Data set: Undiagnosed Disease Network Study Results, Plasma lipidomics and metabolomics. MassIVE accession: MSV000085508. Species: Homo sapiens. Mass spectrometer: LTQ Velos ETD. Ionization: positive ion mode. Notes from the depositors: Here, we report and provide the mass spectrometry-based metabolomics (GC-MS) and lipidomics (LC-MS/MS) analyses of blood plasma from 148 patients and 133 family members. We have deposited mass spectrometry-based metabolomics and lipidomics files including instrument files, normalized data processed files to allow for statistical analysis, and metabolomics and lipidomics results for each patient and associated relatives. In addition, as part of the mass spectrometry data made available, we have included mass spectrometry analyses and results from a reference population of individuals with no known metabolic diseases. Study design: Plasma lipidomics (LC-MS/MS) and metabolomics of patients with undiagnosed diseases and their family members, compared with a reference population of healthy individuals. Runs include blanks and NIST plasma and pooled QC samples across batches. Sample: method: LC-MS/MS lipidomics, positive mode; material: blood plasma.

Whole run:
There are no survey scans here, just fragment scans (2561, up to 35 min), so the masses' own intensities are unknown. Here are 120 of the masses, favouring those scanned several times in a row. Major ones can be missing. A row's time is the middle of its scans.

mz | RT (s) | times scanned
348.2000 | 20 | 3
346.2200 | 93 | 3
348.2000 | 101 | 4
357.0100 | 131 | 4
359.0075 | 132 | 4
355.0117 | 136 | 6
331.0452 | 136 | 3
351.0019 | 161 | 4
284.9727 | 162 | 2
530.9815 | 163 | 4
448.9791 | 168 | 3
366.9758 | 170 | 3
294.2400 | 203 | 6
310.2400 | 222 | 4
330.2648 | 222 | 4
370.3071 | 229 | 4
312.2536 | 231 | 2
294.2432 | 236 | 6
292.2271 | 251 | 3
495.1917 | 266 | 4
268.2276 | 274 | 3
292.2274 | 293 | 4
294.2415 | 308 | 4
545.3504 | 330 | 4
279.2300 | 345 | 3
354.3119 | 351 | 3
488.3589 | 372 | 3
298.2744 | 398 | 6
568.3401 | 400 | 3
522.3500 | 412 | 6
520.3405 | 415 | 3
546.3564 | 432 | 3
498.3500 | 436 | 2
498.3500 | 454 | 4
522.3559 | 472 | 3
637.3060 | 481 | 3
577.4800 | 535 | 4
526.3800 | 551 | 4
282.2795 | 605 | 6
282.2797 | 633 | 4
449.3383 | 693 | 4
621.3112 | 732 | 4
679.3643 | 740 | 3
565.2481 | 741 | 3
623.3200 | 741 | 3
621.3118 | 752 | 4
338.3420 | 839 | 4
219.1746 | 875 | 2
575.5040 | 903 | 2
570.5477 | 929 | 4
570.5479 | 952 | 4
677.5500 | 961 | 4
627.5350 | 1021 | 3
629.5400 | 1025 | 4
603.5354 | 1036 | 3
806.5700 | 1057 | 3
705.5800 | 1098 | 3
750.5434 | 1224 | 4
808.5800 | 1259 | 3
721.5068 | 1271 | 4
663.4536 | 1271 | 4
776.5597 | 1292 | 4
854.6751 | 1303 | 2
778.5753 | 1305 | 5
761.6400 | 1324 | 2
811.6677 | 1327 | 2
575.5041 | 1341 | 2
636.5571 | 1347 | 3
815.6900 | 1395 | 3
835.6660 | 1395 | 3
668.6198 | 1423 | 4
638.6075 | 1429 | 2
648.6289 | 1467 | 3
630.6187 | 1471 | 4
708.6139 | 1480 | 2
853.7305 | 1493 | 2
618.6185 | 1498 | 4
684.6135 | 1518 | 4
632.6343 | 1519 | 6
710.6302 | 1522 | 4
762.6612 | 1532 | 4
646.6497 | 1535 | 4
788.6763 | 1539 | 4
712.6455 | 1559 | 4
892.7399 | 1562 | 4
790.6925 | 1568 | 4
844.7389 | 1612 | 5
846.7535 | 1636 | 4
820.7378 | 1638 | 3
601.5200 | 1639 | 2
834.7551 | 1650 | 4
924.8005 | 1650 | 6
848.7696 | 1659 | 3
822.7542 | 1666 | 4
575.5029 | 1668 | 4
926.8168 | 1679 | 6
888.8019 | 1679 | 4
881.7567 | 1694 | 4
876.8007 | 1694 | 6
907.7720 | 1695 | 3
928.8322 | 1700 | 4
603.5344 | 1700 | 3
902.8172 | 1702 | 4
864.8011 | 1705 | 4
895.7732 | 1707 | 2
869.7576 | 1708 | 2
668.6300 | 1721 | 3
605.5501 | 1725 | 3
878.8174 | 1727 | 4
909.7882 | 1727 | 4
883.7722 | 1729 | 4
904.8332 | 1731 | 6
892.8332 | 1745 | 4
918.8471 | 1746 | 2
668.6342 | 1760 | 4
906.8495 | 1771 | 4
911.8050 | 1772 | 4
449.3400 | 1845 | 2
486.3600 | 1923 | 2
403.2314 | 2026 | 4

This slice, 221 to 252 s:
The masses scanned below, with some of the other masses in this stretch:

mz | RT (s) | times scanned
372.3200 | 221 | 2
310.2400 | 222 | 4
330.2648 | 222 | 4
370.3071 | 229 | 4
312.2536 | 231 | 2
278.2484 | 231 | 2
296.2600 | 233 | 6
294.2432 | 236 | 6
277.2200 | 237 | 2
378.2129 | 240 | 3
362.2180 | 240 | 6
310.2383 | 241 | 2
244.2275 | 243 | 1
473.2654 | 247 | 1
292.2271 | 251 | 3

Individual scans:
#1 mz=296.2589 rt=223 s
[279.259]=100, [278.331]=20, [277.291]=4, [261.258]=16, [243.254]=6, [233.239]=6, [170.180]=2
Composition C18H34NO2+; not identified further. This scan alone may not settle the call. Some main peaks are unassigned, so the spectrum may be mixed.

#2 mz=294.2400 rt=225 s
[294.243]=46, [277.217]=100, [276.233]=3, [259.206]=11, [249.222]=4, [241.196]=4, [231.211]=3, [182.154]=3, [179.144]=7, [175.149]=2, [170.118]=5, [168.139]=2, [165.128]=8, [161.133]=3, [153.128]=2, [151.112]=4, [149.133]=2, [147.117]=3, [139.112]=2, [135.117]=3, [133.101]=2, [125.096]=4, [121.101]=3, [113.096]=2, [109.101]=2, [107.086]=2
Best ion formula, uncertain: C18H32NO2+.
Peaks: m/z 125.096 C8H13O+; m/z 151.112 C10H15O+; m/z 165.128 C11H17O+; m/z 170.118 C9H16NO2+; m/z 179.144 C12H19O+; m/z 249.222 C17H29O+; m/z 259.206 C18H27O+; m/z 277.217 C18H29O2+; m/z 294.243 C18H32NO2+ (precursor)

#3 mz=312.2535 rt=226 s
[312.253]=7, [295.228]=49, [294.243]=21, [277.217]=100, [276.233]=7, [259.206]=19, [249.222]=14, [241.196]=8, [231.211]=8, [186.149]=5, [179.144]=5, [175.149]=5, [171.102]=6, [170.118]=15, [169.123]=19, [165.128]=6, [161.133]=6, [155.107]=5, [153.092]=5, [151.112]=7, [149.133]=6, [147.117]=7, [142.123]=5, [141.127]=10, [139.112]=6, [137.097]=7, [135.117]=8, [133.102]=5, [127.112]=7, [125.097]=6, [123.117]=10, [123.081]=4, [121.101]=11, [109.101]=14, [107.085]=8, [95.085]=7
Composition C18H34NO3+; not identified further.
Peaks: m/z 95.085 C7H11+; m/z 107.085 C8H11+; m/z 109.101 C8H13+; m/z 121.101 C9H13+; m/z 123.081 C8H11O+; m/z 123.117 C9H15+; m/z 125.097 C8H13O+; m/z 127.112 C8H15O+; m/z 133.102 C10H13+; m/z 135.117 C10H15+; m/z 137.097 C9H13O+; m/z 139.112 C9H15O+; m/z 141.127 C9H17O+; m/z 147.117 C11H15+; m/z 149.133 C11H17+; m/z 151.112 C10H15O+; m/z 153.092 C9H13O2+; m/z 155.107 C9H15O2+; m/z 161.133 C12H17+; m/z 165.128 C11H17O+; m/z 169.123 C10H17O2+; m/z 170.118 C9H16NO2+; m/z 171.102 C9H15O3+; m/z 179.144 C12H19O+; m/z 186.149 C10H20NO2+; m/z 231.211 C17H27+; m/z 241.196 C18H25+; m/z 249.222 C17H29O+; m/z 259.206 C18H27O+; m/z 276.233 C18H30NO+; m/z 277.217 C18H29O2+; m/z 294.243 C18H32NO2+; m/z 295.228 C18H31O3+; m/z 312.253 C18H34NO3+ (precursor)

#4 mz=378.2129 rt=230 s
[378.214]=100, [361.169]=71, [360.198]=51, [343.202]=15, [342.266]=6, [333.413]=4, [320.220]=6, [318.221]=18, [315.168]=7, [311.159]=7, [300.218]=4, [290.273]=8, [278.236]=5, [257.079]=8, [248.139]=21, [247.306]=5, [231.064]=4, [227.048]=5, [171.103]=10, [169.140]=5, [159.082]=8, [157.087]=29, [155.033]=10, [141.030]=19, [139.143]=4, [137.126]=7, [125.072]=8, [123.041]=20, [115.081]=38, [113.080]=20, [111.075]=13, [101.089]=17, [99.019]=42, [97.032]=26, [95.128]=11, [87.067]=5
Small ions: 157.087 C8H13O3+, 141.030 C5H5N2O3+, 99.019 C3H3N2O2+. No confident formula. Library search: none.

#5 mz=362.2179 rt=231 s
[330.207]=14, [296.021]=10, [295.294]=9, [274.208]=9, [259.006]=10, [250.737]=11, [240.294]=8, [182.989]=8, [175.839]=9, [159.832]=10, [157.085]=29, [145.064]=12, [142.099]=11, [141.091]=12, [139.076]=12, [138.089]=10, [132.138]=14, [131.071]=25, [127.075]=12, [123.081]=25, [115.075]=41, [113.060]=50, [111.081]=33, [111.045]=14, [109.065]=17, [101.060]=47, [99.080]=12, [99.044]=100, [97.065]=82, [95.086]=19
Ion C17H32NO7+, likely [M+NH4]+ of C17H28O7; structure open.
Peaks: m/z 95.086 C7H11+; m/z 97.065 C6H9O+; m/z 99.044 C5H7O2+; m/z 99.080 C6H11O+; m/z 101.060 C5H9O2+; m/z 109.065 C7H9O+; m/z 111.045 C6H7O2+; m/z 111.081 C7H11O+; m/z 113.060 C6H9O2+; m/z 115.075 C6H11O2+; m/z 123.081 C8H11O+; m/z 127.075 C7H11O2+; m/z 131.071 C6H11O3+; m/z 139.076 C8H11O2+; m/z 141.091 C8H13O2+; m/z 157.085 C8H13O3+

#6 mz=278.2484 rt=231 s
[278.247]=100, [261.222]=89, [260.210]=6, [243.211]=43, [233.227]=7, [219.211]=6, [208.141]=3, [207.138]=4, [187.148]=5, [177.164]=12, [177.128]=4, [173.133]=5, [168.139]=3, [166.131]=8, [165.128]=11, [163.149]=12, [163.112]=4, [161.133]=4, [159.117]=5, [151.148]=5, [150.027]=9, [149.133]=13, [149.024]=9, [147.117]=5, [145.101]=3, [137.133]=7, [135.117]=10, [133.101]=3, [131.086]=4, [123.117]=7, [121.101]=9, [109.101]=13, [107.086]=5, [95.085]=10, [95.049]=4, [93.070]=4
Composition C18H32NO+; not identified further.
Peaks: m/z 93.070 C7H9+; m/z 95.049 C6H7O+; m/z 95.085 C7H11+; m/z 107.086 C8H11+; m/z 109.101 C8H13+; m/z 121.101 C9H13+; m/z 123.117 C9H15+; m/z 131.086 C10H11+; m/z 135.117 C10H15+; m/z 137.133 C10H17+; m/z 147.117 C11H15+; m/z 149.133 C11H17+; m/z 151.148 C11H19+; m/z 161.133 C12H17+; m/z 163.112 C11H15O+; m/z 163.149 C12H19+; m/z 165.128 C11H17O+; m/z 177.128 C12H17O+; m/z 177.164 C13H21+; m/z 219.211 C16H27+; m/z 233.227 C17H29+; m/z 243.211 C18H27+; m/z 261.222 C18H29O+; m/z 278.247 C18H32NO+ (precursor)

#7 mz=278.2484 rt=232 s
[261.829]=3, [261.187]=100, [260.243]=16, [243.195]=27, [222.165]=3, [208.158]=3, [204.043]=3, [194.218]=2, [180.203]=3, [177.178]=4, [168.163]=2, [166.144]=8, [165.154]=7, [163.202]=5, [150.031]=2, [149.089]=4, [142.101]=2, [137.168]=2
Composition C18H32NO+; not identified further. This scan alone may not settle the call. Some main peaks are unassigned, so the spectrum may be mixed.

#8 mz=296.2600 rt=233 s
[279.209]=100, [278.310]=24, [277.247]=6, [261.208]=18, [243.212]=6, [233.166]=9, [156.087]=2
Composition C18H34NO2+; not identified further. This scan alone may not settle the call. Some main peaks are unassigned, so the spectrum may be mixed.

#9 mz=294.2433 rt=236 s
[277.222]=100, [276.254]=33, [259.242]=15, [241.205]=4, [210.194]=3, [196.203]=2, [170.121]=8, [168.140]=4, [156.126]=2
Composition C18H32NO2+; not identified further. This scan alone may not settle the call. Some main peaks are unassigned, so the spectrum may be mixed.

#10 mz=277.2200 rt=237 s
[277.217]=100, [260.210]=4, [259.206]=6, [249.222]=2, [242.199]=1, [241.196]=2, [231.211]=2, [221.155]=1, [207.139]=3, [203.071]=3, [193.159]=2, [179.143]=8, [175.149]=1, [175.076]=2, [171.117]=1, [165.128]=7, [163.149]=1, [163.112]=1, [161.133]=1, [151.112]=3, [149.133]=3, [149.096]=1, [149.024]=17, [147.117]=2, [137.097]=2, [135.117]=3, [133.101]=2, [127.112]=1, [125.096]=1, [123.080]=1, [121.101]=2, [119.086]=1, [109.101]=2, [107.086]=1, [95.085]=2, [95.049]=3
No confident formula. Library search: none.

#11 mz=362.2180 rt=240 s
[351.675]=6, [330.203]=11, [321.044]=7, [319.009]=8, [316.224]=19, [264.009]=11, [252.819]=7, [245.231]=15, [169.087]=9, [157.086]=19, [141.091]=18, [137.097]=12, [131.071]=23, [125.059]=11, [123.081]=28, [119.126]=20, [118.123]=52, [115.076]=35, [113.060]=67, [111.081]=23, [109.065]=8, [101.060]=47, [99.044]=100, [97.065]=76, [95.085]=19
Composition C17H32NO7+; not identified further. This scan alone may not settle the call.
Peaks: m/z 95.085 C7H11+; m/z 97.065 C6H9O+; m/z 99.044 C5H7O2+; m/z 101.060 C5H9O2+; m/z 109.065 C7H9O+; m/z 111.081 C7H11O+; m/z 113.060 C6H9O2+; m/z 115.076 C6H11O2+; m/z 123.081 C8H11O+; m/z 125.059 C7H9O2+; m/z 131.071 C6H11O3+; m/z 137.097 C9H13O+; m/z 141.091 C8H13O2+; m/z 157.086 C8H13O3+; m/z 169.087 C9H13O3+

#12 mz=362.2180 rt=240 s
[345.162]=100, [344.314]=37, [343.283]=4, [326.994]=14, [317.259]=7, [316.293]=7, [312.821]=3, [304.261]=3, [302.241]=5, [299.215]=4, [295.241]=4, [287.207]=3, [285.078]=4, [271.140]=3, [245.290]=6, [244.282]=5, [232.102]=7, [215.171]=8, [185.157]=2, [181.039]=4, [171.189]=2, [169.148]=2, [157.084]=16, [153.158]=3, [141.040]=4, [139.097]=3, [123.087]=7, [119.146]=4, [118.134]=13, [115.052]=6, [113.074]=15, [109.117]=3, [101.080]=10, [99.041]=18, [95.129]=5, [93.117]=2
Composition C17H32NO7+; not identified further. This scan alone may not settle the call. Some main peaks are unassigned, so the spectrum may be mixed.

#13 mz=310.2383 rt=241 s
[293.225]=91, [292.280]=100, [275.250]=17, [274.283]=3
Composition C18H32NO3+; not identified further. This scan alone may not settle the call. Some main peaks are unassigned, so the spectrum may be mixed.

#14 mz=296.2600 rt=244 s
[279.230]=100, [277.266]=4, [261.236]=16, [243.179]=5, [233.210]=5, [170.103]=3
Composition C18H34NO2+; not identified further.

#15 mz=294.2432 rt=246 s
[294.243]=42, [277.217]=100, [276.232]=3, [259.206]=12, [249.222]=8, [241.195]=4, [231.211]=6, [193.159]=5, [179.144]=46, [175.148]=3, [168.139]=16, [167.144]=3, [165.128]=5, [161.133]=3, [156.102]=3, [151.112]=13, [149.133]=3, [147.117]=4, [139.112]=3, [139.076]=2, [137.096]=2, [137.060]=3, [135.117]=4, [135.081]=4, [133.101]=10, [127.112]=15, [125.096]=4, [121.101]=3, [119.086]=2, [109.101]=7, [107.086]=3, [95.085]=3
Composition C18H32NO2+; not identified further.
Peaks: m/z 109.101 C8H13+; m/z 127.112 C8H15O+; m/z 133.101 C10H13+; m/z 135.081 C9H11O+; m/z 147.117 C11H15+; m/z 151.112 C10H15O+; m/z 165.128 C11H17O+; m/z 168.139 C10H18NO+; m/z 179.144 C12H19O+; m/z 193.159 C13H21O+; m/z 231.211 C17H27+; m/z 241.195 C18H25+; m/z 249.222 C17H29O+; m/z 259.206 C18H27O+; m/z 277.217 C18H29O2+; m/z 294.243 C18H32NO2+ (precursor)

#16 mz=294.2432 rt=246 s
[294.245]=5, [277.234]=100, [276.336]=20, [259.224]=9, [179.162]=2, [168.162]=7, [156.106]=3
Composition C18H32NO2+; not identified further. This scan alone may not settle the call. Some main peaks are unassigned, so the spectrum may be mixed.

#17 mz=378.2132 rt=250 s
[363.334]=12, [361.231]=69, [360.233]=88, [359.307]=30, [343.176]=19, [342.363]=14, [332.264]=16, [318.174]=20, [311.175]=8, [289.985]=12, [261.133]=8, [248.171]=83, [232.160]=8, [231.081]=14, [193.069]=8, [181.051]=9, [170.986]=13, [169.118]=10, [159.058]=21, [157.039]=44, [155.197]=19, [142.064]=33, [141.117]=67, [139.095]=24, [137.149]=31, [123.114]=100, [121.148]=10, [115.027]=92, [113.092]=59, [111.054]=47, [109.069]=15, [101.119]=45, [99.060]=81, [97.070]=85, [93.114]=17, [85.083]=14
Precursor loses H2O + NH3 to 343.176. No confident formula. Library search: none.

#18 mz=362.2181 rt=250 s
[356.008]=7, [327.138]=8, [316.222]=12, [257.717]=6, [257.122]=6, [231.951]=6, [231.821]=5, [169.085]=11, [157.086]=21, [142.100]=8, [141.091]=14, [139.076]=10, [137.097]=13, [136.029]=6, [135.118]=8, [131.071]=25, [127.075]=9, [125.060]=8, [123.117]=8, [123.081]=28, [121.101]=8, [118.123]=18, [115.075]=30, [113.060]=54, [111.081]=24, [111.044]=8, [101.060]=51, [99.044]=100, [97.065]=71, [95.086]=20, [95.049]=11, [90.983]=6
Ion C17H32NO7+, likely [M+NH4]+ of C17H28O7; structure open.
Peaks: m/z 95.049 C6H7O+; m/z 95.086 C7H11+; m/z 97.065 C6H9O+; m/z 99.044 C5H7O2+; m/z 101.060 C5H9O2+; m/z 111.044 C6H7O2+; m/z 111.081 C7H11O+; m/z 113.060 C6H9O2+; m/z 115.075 C6H11O2+; m/z 121.101 C9H13+; m/z 123.081 C8H11O+; m/z 123.117 C9H15+; m/z 125.060 C7H9O2+; m/z 127.075 C7H11O2+; m/z 131.071 C6H11O3+; m/z 137.097 C9H13O+; m/z 139.076 C8H11O2+; m/z 141.091 C8H13O2+; m/z 157.086 C8H13O3+; m/z 169.085 C9H13O3+

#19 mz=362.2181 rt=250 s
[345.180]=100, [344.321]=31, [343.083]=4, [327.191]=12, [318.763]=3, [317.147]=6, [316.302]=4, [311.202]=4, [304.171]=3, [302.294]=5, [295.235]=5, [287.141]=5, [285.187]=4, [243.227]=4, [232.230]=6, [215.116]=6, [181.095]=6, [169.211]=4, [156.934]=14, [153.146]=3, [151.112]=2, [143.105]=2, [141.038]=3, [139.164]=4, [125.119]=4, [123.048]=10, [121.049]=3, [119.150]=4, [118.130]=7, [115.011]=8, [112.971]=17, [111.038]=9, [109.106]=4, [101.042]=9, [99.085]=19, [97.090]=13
Composition C17H32NO7+; not identified further. This scan alone may not settle the call.

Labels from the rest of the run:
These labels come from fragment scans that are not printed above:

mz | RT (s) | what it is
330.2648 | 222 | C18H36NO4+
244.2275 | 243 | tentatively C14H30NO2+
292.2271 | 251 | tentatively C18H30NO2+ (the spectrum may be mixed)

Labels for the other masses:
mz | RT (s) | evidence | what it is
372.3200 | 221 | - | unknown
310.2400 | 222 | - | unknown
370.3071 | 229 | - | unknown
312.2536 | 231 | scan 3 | C18H34NO3+
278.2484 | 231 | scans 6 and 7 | C18H32NO+
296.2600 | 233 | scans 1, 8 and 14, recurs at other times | probably C18H34NO2+ (the spectrum may be mixed) (perhaps background, or a peak's tail)
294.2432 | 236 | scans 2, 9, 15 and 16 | tentatively C18H32NO2+
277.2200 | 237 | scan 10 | unknown
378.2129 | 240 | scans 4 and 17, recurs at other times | unknown (perhaps background, or a peak's tail)
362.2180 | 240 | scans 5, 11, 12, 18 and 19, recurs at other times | probably C17H28O7 [M+NH4]+ (perhaps background, or a peak's tail)
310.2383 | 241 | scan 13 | probably C18H32NO3+ (the spectrum may be mixed)
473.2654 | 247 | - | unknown